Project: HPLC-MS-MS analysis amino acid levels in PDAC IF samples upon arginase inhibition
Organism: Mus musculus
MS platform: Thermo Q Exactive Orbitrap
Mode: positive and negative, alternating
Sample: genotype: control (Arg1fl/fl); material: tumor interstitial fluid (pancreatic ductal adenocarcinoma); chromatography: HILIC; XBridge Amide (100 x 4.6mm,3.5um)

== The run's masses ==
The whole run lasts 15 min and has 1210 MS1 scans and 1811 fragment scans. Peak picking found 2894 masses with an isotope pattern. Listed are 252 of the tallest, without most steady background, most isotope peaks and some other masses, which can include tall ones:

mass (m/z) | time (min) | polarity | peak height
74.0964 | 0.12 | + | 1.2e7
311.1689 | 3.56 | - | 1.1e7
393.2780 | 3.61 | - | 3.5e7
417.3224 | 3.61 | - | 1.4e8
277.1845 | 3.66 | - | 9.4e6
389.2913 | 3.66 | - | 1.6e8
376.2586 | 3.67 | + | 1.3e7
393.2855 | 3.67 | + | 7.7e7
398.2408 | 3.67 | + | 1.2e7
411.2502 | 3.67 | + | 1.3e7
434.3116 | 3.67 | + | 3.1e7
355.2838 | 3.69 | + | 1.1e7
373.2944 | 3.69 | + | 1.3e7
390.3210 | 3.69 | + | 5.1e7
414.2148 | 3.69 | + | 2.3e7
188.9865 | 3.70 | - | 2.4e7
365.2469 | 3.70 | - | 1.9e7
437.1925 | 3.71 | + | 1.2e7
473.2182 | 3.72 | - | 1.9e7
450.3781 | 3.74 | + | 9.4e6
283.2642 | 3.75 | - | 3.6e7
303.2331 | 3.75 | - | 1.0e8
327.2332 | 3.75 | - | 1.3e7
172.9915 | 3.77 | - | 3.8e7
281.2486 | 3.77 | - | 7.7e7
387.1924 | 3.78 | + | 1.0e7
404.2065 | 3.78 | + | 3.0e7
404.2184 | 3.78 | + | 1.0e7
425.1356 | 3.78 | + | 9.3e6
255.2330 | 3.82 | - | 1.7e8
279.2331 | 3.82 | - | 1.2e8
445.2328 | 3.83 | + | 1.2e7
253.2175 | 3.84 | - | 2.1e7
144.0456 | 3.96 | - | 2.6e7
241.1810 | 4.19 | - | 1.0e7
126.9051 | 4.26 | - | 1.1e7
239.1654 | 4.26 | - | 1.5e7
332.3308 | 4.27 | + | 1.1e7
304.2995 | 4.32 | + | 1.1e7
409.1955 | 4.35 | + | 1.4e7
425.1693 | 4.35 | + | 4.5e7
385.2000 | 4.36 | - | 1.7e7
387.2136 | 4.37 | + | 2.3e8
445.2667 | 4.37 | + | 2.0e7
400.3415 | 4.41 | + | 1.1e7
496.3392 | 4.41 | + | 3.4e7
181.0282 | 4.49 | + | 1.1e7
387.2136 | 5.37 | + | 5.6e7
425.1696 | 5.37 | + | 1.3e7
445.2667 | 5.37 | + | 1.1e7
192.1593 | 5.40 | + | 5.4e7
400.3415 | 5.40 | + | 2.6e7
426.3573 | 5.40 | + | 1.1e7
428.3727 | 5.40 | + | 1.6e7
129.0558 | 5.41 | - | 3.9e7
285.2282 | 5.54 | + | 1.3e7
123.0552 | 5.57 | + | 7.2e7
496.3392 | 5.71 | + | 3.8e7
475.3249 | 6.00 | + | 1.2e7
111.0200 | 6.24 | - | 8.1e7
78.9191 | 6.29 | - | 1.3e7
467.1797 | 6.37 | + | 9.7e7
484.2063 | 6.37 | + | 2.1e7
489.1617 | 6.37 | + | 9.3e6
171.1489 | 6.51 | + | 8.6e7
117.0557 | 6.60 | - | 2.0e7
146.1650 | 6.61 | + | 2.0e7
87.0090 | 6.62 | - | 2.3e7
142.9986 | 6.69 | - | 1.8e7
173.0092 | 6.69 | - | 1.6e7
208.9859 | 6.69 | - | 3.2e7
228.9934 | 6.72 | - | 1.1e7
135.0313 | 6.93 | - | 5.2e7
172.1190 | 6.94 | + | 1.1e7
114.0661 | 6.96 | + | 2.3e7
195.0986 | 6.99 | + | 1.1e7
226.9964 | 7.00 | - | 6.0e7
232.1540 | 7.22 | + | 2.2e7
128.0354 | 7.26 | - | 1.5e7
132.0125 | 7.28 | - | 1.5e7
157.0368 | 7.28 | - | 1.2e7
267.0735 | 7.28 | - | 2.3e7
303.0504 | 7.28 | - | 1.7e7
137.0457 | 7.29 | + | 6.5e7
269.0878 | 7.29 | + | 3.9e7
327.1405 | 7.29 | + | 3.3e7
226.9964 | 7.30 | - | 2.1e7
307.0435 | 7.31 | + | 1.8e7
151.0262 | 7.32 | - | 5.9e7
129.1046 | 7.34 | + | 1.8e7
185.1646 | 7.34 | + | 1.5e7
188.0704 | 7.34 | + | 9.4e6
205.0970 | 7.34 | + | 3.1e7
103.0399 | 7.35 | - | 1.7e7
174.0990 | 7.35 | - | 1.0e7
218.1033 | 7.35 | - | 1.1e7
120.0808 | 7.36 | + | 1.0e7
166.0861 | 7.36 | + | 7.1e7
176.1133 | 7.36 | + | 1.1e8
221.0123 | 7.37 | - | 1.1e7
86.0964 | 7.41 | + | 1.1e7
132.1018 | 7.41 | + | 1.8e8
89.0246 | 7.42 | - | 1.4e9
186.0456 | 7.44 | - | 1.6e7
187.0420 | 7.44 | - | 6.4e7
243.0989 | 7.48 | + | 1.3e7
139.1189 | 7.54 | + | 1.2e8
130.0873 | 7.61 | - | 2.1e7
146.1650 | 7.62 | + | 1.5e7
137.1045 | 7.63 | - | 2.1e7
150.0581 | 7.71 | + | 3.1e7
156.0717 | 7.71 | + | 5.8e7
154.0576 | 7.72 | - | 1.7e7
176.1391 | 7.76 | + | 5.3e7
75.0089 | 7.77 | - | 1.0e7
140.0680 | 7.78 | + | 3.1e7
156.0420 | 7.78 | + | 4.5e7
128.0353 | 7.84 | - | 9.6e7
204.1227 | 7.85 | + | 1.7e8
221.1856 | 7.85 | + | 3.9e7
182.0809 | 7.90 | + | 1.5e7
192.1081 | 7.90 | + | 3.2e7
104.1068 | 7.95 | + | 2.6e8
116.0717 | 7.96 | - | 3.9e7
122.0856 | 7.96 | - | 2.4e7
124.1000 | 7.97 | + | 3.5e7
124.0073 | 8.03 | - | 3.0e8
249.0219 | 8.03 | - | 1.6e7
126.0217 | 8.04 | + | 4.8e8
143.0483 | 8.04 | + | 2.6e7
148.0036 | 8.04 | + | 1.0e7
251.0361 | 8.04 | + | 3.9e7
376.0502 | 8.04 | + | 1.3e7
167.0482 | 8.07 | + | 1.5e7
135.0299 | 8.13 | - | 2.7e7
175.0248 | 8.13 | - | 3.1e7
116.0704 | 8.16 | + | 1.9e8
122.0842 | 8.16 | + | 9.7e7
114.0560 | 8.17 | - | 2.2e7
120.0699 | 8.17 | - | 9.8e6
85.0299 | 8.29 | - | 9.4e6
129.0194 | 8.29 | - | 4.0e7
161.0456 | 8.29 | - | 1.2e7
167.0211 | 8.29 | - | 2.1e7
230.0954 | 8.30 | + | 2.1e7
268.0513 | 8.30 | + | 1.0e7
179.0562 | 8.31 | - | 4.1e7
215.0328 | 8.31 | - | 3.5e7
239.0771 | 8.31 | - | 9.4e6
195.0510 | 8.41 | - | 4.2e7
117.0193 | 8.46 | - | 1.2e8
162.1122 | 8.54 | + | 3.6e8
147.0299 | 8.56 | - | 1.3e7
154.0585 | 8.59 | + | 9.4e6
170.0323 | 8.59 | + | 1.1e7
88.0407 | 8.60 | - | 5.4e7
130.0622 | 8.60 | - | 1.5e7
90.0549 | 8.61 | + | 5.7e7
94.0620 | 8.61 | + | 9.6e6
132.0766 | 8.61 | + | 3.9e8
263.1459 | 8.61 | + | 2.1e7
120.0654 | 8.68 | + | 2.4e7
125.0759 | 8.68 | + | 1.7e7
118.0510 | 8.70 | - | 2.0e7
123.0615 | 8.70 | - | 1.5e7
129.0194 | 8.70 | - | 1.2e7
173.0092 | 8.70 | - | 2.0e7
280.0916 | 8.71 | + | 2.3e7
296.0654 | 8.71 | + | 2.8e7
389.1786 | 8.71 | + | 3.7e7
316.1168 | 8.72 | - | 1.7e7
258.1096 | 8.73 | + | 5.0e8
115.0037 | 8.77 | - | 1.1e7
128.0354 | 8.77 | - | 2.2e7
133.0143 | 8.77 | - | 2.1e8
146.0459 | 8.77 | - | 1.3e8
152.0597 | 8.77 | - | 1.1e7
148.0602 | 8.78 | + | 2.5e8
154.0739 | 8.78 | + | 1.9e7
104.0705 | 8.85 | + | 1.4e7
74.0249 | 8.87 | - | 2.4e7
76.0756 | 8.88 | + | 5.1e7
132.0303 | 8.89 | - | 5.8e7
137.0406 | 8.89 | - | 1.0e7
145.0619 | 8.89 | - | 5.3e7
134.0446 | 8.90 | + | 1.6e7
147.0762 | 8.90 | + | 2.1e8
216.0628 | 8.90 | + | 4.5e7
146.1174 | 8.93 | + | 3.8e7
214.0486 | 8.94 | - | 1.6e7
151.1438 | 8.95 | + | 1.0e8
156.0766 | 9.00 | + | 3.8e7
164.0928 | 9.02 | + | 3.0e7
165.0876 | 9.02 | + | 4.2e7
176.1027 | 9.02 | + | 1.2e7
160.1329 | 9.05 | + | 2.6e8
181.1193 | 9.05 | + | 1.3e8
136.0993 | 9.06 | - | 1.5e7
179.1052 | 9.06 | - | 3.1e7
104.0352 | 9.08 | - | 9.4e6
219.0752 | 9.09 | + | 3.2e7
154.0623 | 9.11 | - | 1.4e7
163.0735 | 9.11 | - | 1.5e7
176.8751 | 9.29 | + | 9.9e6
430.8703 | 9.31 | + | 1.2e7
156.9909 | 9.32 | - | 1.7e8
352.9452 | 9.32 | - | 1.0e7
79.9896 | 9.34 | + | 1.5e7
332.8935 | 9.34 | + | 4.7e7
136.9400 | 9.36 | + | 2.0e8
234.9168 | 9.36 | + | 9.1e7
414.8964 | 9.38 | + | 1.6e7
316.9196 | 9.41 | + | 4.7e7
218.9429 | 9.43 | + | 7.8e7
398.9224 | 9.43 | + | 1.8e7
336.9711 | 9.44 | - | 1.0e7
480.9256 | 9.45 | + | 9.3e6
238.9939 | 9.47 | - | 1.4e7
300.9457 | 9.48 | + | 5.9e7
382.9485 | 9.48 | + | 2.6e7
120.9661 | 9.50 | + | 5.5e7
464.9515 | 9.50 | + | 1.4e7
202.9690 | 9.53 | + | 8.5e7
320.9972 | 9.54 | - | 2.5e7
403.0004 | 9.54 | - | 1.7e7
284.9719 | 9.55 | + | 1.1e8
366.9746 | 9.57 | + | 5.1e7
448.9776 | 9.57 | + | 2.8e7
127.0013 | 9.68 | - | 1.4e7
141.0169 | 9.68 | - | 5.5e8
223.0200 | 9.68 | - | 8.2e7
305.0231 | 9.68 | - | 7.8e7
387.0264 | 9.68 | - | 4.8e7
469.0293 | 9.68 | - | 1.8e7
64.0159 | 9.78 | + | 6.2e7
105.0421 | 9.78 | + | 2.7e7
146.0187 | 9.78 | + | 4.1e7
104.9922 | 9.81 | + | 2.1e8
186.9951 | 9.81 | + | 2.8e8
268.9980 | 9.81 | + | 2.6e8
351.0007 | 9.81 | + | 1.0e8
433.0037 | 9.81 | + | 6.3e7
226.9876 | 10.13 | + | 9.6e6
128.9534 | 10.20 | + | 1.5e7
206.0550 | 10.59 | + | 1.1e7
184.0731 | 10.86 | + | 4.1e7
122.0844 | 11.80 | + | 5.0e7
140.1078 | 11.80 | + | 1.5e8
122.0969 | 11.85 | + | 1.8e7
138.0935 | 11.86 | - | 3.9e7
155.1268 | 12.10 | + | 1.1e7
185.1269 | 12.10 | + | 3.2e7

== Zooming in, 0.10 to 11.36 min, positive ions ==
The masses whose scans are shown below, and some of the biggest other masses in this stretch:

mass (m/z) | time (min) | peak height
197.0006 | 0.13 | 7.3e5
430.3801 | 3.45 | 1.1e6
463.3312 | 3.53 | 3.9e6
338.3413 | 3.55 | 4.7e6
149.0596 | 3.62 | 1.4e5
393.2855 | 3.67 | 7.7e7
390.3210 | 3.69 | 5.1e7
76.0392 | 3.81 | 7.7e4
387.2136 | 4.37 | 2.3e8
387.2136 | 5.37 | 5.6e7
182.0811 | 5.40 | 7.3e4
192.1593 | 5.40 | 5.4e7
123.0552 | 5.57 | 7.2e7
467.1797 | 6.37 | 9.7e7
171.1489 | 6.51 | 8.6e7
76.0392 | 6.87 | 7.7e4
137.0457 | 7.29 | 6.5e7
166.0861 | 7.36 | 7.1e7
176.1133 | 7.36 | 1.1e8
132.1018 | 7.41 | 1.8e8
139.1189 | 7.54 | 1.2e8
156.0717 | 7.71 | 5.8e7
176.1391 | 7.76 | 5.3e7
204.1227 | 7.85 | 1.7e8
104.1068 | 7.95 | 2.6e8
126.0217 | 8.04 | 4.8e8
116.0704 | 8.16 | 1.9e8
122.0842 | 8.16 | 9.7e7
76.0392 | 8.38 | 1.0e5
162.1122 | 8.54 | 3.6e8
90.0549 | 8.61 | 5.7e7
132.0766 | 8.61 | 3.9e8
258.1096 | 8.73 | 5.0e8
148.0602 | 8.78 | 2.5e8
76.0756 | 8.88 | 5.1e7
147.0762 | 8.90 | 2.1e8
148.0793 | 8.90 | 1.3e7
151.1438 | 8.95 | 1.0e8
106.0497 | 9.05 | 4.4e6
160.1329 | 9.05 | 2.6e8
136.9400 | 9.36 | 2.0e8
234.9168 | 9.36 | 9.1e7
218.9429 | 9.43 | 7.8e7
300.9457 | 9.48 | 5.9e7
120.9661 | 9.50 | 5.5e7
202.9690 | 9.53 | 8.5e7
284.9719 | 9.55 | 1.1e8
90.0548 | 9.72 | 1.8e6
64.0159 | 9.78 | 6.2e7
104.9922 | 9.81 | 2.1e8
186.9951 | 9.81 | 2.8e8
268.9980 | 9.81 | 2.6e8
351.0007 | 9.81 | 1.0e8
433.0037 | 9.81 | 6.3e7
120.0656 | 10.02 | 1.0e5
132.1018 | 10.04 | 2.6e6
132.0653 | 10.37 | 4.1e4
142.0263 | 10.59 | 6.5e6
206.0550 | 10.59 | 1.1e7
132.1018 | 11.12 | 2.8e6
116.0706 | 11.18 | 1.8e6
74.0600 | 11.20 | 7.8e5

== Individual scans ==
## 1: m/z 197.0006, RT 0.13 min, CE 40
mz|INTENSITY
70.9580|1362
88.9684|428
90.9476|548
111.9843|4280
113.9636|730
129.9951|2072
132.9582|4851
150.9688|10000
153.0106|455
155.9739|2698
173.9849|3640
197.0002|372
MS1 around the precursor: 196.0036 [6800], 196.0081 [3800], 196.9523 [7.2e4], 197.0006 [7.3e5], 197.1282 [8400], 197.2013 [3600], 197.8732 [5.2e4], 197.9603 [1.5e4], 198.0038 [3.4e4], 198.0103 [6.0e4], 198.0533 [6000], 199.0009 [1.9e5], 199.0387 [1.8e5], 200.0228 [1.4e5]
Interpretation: Likely inorganic or metal-containing ion. (p = 0.80)

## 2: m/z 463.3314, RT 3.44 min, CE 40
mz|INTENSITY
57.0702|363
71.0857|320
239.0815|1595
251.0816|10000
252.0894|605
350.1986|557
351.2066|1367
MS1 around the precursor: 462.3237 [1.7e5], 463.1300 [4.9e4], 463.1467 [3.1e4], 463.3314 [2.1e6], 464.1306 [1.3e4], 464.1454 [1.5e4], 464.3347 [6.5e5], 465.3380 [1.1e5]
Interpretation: [M+H]+ of C30H42N2O2; a weak lead is 1,4-bis(octylamino)anthracene-9,10-dione, CCCCCCCCNc1ccc(NCCCCCCCC)c2c1C(=O)c1ccccc1C2=O or something close to it. (p = 0.52). Class: Anthracenes.
Chance of each structure for C30H42N2O2 [M+H]+:
  1,4-bis(octylamino)anthracene-9,10-dione, CCCCCCCCNc1ccc(NCCCCCCCC)c2c1C(=O)c1ccccc1C2=O, p=0.26
  1,4-bis(2-ethylhexylamino)anthracene-9,10-dione, CCCCC(CC)CNc1ccc(NCC(CC)CCCC)c2c1C(=O)c1ccccc1C2=O, p=0.26
  something else, p=0.48
Peak assignments:
  351.2066 = C22H27N2O2+
  251.0816 = C15H11N2O2+
  239.0815 = C14H11N2O2+

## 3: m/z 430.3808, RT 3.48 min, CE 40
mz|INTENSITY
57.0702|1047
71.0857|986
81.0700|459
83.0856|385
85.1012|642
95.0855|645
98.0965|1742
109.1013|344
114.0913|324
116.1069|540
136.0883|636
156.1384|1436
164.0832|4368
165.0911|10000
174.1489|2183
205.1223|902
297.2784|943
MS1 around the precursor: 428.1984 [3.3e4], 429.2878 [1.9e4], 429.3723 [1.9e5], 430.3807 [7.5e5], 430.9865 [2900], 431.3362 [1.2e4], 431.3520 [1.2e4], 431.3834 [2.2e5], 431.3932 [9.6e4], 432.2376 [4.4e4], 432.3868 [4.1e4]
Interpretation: Low-mass fragments fit 174.1489 C9H20NO2+, 165.0911 C10H13O2+, 156.1384 C9H18NO+, 116.1069 C6H14NO+, 98.0965 C6H12N+, 95.0855 C7H11+, 85.1012 C6H13+, 71.0857 C5H11+, 57.0702 C4H9+.

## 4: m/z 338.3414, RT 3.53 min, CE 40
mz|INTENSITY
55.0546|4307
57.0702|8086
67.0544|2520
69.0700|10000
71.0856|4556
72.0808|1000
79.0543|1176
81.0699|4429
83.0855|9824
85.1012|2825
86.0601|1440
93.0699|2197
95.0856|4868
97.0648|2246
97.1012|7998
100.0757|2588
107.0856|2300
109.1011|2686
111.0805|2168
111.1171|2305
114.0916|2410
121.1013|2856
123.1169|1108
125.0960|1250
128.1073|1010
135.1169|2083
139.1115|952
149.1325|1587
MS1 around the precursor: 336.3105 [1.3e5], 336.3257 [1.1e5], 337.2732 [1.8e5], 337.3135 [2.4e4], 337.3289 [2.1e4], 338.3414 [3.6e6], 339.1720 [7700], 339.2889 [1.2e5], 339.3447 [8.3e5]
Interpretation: C22H44NO+; most likely C22H43NO as [M+H]+. No structure assigned. (p = 0.89). Class: Fatty Acyls.
Peak assignments:
  149.1325 = C11H17+
  139.1115 = C9H15O+
  135.1169 = C10H15+
  128.1073 = C7H14NO+
  125.0960 = C8H13O+
  123.1169 = C9H15+
  121.1013 = C9H13+
  114.0916 = C6H12NO+
  111.1171 = C8H15+
  111.0805 = C7H11O+
  109.1011 = C8H13+
  107.0856 = C8H11+
  100.0757 = C5H10NO+
  97.1012 = C7H13+
  97.0648 = C6H9O+
  95.0856 = C7H11+
  93.0699 = C7H9+
  86.0601 = C4H8NO+
  85.1012 = C6H13+
  83.0855 = C6H11+
  81.0699 = C6H9+
  79.0543 = C6H7+
  72.0808 = C4H10N+
  71.0856 = C5H11+
  69.0700 = C5H9+
  67.0544 = C5H7+
  57.0702 = C4H9+
  55.0546 = C4H7+

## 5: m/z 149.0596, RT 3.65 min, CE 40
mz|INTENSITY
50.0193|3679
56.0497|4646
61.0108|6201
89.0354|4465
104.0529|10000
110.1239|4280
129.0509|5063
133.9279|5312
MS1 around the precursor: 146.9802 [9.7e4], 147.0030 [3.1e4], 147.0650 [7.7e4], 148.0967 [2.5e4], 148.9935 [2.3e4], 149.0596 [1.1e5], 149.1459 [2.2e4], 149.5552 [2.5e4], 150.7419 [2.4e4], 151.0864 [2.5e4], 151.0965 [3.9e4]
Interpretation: Best ion formula, uncertain: C9H9O2+. This scan alone may not settle the call. Some main peaks are unassigned, so the spectrum may be mixed.

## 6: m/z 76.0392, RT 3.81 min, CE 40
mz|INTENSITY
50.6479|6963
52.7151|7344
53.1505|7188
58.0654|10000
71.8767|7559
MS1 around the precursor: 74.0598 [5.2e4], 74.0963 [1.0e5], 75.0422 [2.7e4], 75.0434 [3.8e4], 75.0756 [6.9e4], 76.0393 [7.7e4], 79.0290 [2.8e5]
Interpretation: Best ion formula, uncertain: C2H6NO2+. This scan alone may not settle the call. Some main peaks are unassigned, so the spectrum may be mixed.

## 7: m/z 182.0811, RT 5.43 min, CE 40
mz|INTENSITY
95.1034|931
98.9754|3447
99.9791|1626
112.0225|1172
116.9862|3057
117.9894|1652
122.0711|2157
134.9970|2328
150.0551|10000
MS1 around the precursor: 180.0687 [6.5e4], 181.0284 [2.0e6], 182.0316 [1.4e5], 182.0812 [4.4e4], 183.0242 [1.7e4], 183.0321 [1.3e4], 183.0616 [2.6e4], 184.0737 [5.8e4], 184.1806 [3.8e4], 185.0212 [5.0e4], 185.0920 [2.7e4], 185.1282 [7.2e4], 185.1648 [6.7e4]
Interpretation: Best ion formula, uncertain: C9H12NO3+. Some main peaks are unassigned, so the spectrum may be mixed. The spectrum may be mixed.

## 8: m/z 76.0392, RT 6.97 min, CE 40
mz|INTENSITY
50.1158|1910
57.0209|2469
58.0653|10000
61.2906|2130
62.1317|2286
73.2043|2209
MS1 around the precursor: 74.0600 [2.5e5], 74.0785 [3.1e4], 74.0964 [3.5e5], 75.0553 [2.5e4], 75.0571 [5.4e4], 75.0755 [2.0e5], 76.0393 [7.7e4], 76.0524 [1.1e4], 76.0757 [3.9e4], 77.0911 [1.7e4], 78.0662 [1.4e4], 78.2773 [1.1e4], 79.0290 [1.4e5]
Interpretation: Ion formula C2H6NO2+; adduct and structure open. This scan alone may not settle the call. Some main peaks are unassigned, so the spectrum may be mixed.

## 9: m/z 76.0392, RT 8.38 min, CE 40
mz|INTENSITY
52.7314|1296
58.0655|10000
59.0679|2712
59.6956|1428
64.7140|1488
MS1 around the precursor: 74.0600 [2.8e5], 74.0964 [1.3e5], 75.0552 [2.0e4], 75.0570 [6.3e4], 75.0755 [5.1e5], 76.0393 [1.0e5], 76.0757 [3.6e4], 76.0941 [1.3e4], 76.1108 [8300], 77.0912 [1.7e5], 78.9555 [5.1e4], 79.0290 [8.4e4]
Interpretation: Best ion formula, uncertain: C2H6NO2+. Some main peaks are unassigned, so the spectrum may be mixed.

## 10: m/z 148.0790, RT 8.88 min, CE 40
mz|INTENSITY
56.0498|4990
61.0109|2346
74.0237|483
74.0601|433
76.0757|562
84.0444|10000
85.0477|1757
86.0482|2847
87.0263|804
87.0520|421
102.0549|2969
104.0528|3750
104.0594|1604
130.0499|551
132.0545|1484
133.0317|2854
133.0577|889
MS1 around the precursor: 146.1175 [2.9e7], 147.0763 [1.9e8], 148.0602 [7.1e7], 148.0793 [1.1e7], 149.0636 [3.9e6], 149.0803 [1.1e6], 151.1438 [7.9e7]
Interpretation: [M+H]+ of C5H10N2O3, probably Glutamine, NC(=O)CCC(N)C(=O)O. What was isolated is the M+1 isotope of that ion. (p = 0.75) The spectrum may be mixed.

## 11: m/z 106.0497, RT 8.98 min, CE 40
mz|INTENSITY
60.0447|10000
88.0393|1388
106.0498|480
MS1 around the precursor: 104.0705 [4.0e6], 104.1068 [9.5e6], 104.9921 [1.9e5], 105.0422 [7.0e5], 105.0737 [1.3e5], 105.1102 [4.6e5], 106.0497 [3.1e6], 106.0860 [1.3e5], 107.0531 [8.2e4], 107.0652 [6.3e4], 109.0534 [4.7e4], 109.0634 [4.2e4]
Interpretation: [M+H]+ of C3H7NO3, probably SERINE, NC(CO)C(=O)O. (p = 0.84). Class: Carboxylic acids and derivatives.
Chance of each structure for C3H7NO3 [M+H]+:
  SERINE, NC(CO)C(=O)O, p=0.84
  something else, p=0.16
Peak assignments:
  106.0498 = C3H8NO3+ precursor
  88.0393 = C3H6NO2+ (loss of H2O)
  60.0447 = C2H6NO+ (loss of CH2O2)

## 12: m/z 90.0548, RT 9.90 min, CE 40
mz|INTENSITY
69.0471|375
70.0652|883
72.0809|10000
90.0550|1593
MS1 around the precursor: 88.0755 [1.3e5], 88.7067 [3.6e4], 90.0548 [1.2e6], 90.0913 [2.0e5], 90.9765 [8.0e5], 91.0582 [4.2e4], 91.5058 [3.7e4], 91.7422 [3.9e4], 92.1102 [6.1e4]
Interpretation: Best ion formula, uncertain: C3H8NO2+. Some main peaks are unassigned, so the spectrum may be mixed.

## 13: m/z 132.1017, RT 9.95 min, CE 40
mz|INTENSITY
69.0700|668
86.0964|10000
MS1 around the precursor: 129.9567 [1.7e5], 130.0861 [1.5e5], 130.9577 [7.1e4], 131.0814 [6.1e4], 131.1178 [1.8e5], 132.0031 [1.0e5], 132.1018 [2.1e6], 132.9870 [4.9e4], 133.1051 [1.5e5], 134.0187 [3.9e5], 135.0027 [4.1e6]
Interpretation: [M+H]+ of C6H13NO2; a weak lead is Isoleucine, CCC(C)C(N)C(=O)O or something close to it. (p = 0.53). Class: Carboxylic acids and derivatives.
Chance of each structure for C6H13NO2 [M+H]+:
  Isoleucine, CCC(C)C(N)C(=O)O, p=0.26
  Leucine, CC(C)CC(N)C(=O)O, p=0.09
  Norleucine, CCCCC(N)C(=O)O, p=0.03
  something else, p=0.62
Peak assignments:
  86.0964 = C5H12N+ (loss of CH2O2)
  69.0700 = C5H9+ (loss of CH5NO2)

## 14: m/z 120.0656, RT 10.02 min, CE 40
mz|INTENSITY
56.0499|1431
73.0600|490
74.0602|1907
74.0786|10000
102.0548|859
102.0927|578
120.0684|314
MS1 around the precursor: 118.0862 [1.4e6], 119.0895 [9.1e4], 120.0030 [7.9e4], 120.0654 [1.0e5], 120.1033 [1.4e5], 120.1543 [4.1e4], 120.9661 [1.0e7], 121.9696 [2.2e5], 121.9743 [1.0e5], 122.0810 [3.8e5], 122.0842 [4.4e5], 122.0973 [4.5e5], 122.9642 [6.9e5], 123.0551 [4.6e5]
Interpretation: Ion formula C4H10NO3+; adduct and structure open. Some main peaks are unassigned, so the spectrum may be mixed. The spectrum may be mixed.

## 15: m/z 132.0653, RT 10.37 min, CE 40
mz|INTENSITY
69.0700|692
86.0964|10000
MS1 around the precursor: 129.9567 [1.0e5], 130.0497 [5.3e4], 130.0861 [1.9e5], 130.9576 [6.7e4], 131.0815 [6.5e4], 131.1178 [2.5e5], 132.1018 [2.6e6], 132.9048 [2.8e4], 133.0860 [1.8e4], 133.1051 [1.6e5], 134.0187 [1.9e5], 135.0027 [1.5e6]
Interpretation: Ion formula C5H10NO3+; adduct and structure open. This scan alone may not settle the call. Some main peaks are unassigned, so the spectrum may be mixed. The spectrum may be mixed.

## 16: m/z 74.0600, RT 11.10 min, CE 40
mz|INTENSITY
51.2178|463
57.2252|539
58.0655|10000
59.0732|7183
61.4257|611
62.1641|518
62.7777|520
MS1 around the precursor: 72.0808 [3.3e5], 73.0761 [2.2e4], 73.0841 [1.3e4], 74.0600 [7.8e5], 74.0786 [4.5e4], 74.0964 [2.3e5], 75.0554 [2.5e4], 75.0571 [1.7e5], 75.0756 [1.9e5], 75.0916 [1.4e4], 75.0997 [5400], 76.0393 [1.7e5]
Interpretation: Ion formula C3H8NO+; adduct and structure open.

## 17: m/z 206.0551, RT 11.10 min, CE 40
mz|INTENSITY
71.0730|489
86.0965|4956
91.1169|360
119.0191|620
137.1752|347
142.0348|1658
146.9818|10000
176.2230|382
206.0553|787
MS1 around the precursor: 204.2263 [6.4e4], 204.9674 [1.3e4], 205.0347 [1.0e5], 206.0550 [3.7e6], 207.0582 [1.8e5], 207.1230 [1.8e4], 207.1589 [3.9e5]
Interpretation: [M+Na]+ of C5H14NO4P, probably Phosphocholine, C[N+](C)(C)CCOP(=O)([O-])O. (p = 0.82). Class: Organic phosphoric acids and derivatives.
Chance of each structure for C5H14NO4P [M+Na]+:
  Phosphocholine, C[N+](C)(C)CCOP(=O)([O-])O, p=0.82
  something else, p=0.18
Peak assignments:
  206.0553 = C5H14NNaO4P+ precursor
  146.9818 = C2H5NaO4P+ (loss of C3H9N)
  86.0965 = C5H12N+

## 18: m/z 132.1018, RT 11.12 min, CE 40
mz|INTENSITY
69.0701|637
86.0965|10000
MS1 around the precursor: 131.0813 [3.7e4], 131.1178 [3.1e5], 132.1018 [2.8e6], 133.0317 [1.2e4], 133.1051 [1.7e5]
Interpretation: [M+H]+ of C6H13NO2; a weak lead is Isoleucine, CCC(C)C(N)C(=O)O or something close to it. (p = 0.53).
Chance of each structure for C6H13NO2 [M+H]+:
  Isoleucine, CCC(C)C(N)C(=O)O, p=0.26
  Leucine, CC(C)CC(N)C(=O)O, p=0.09
  Norleucine, CCCCC(N)C(=O)O, p=0.03
  something else, p=0.62
Peak assignments:
  86.0965 = C5H12N+ (loss of CH2O2)
  69.0701 = C5H9+ (loss of CH5NO2)

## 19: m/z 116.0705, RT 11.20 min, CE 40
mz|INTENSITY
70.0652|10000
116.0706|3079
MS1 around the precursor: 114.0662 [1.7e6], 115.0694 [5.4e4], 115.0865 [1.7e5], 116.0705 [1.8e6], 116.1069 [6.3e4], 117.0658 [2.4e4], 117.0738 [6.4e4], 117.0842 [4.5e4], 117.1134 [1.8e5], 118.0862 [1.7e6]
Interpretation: [M+H]+ of C5H9NO2; probably Proline, O=C(O)C1CCCN1 or a near isomer. (p = 0.84). Class: Carboxylic acids and derivatives.
Chance of each structure for C5H9NO2 [M+H]+:
  Proline, O=C(O)C1CCCN1, p=0.49
  something else, p=0.51
Peak assignments:
  116.0706 = C5H10NO2+ precursor
  70.0652 = C4H8N+ (loss of CH2O2)

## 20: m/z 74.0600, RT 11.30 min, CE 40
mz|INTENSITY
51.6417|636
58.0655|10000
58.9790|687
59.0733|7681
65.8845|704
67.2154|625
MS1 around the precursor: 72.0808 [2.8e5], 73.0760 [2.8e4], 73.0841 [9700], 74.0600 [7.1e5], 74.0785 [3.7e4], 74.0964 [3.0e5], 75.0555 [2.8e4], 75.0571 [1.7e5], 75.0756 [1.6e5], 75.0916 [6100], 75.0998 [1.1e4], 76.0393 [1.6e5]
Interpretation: Ion formula C3H8NO+; adduct and structure open.

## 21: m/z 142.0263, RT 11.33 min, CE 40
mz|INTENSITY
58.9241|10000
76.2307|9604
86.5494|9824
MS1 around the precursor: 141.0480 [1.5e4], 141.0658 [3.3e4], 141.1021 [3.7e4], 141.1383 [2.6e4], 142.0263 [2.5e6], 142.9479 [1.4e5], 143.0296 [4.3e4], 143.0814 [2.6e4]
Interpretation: Best ion formula, uncertain: C2H9NO4P+. This scan alone may not settle the call. Some main peaks are unassigned, so the spectrum may be mixed.

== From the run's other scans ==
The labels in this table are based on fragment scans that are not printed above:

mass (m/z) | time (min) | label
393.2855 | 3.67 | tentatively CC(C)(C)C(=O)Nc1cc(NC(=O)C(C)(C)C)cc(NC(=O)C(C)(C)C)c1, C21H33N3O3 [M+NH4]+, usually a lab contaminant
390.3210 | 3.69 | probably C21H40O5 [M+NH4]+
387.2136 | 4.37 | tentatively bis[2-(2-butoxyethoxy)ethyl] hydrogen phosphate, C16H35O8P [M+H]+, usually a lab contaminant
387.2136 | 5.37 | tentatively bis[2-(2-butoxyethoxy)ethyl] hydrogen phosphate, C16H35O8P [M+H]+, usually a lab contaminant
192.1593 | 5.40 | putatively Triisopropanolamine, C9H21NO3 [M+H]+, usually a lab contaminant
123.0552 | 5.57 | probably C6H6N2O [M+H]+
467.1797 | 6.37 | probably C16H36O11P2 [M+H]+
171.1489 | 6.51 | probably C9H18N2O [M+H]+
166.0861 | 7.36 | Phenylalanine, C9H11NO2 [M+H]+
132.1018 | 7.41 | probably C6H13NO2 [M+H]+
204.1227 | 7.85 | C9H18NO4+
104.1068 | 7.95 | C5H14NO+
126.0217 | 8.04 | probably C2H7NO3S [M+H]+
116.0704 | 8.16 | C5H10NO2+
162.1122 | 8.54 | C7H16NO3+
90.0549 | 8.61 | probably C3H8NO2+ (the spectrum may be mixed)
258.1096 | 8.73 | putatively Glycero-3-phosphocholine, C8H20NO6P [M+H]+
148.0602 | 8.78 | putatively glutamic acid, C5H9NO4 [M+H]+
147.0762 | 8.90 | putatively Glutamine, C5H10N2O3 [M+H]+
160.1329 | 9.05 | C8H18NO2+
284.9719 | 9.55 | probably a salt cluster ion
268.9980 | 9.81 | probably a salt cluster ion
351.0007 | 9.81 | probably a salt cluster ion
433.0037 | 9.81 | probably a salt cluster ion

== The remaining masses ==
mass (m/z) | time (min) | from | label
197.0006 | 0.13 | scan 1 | probably an inorganic or metal-containing ion
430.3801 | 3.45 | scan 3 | unknown
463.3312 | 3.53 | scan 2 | tentatively 1,4-bis(octylamino)anthracene-9,10-dione or an isomer, C30H42N2O2 [M+H]+, usually a lab contaminant
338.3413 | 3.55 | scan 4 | probably C22H43NO [M+H]+
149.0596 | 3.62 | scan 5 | tentatively C9H9O2+ (the spectrum may be mixed)
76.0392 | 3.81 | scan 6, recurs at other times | tentatively C2H6NO2+ (the spectrum may be mixed) (perhaps background, or a peak's tail)
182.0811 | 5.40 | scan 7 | tentatively C9H12NO3+ (the spectrum may be mixed)
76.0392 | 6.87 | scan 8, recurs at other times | probably C2H6NO2+ (the spectrum may be mixed) (perhaps background, or a peak's tail)
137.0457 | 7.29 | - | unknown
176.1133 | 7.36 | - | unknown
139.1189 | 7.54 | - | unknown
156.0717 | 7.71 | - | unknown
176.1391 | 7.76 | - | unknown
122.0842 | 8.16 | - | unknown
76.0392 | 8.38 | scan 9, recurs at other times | tentatively C2H6NO2+ (the spectrum may be mixed) (perhaps background, or a peak's tail)
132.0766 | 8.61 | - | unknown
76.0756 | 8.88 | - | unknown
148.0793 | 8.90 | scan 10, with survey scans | probably an isotope peak of 147.0762
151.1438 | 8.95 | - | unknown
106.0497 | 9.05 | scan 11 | likely SERINE, C3H7NO3 [M+H]+
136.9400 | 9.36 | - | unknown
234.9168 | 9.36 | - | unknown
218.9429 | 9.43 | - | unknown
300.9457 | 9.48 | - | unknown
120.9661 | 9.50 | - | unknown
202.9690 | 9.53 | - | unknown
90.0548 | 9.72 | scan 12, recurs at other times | tentatively C3H8NO2+ (the spectrum may be mixed) (perhaps background, or a peak's tail)
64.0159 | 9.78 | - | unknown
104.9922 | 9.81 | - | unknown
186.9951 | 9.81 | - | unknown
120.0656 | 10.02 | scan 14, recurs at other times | probably C4H10NO3+ (the spectrum may be mixed) (perhaps background, or a peak's tail)
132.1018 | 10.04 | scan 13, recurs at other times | tentatively Isoleucine or an isomer, C6H13NO2 [M+H]+ (perhaps background, or a peak's tail)
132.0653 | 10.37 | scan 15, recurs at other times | probably C5H10NO3+ (the spectrum may be mixed) (perhaps background, or a peak's tail)
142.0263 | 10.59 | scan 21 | tentatively C2H9NO4P+ (the spectrum may be mixed)
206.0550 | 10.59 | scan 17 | likely Phosphocholine, C5H14NO4P [M+Na]+
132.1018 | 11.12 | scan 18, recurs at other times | tentatively Isoleucine or an isomer, C6H13NO2 [M+H]+ (perhaps background, or a peak's tail)
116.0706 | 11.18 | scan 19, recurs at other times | likely Proline or an isomer, C5H9NO2 [M+H]+ (perhaps background, or a peak's tail)
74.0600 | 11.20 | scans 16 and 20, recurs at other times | probably C3H8NO+ (perhaps background, or a peak's tail)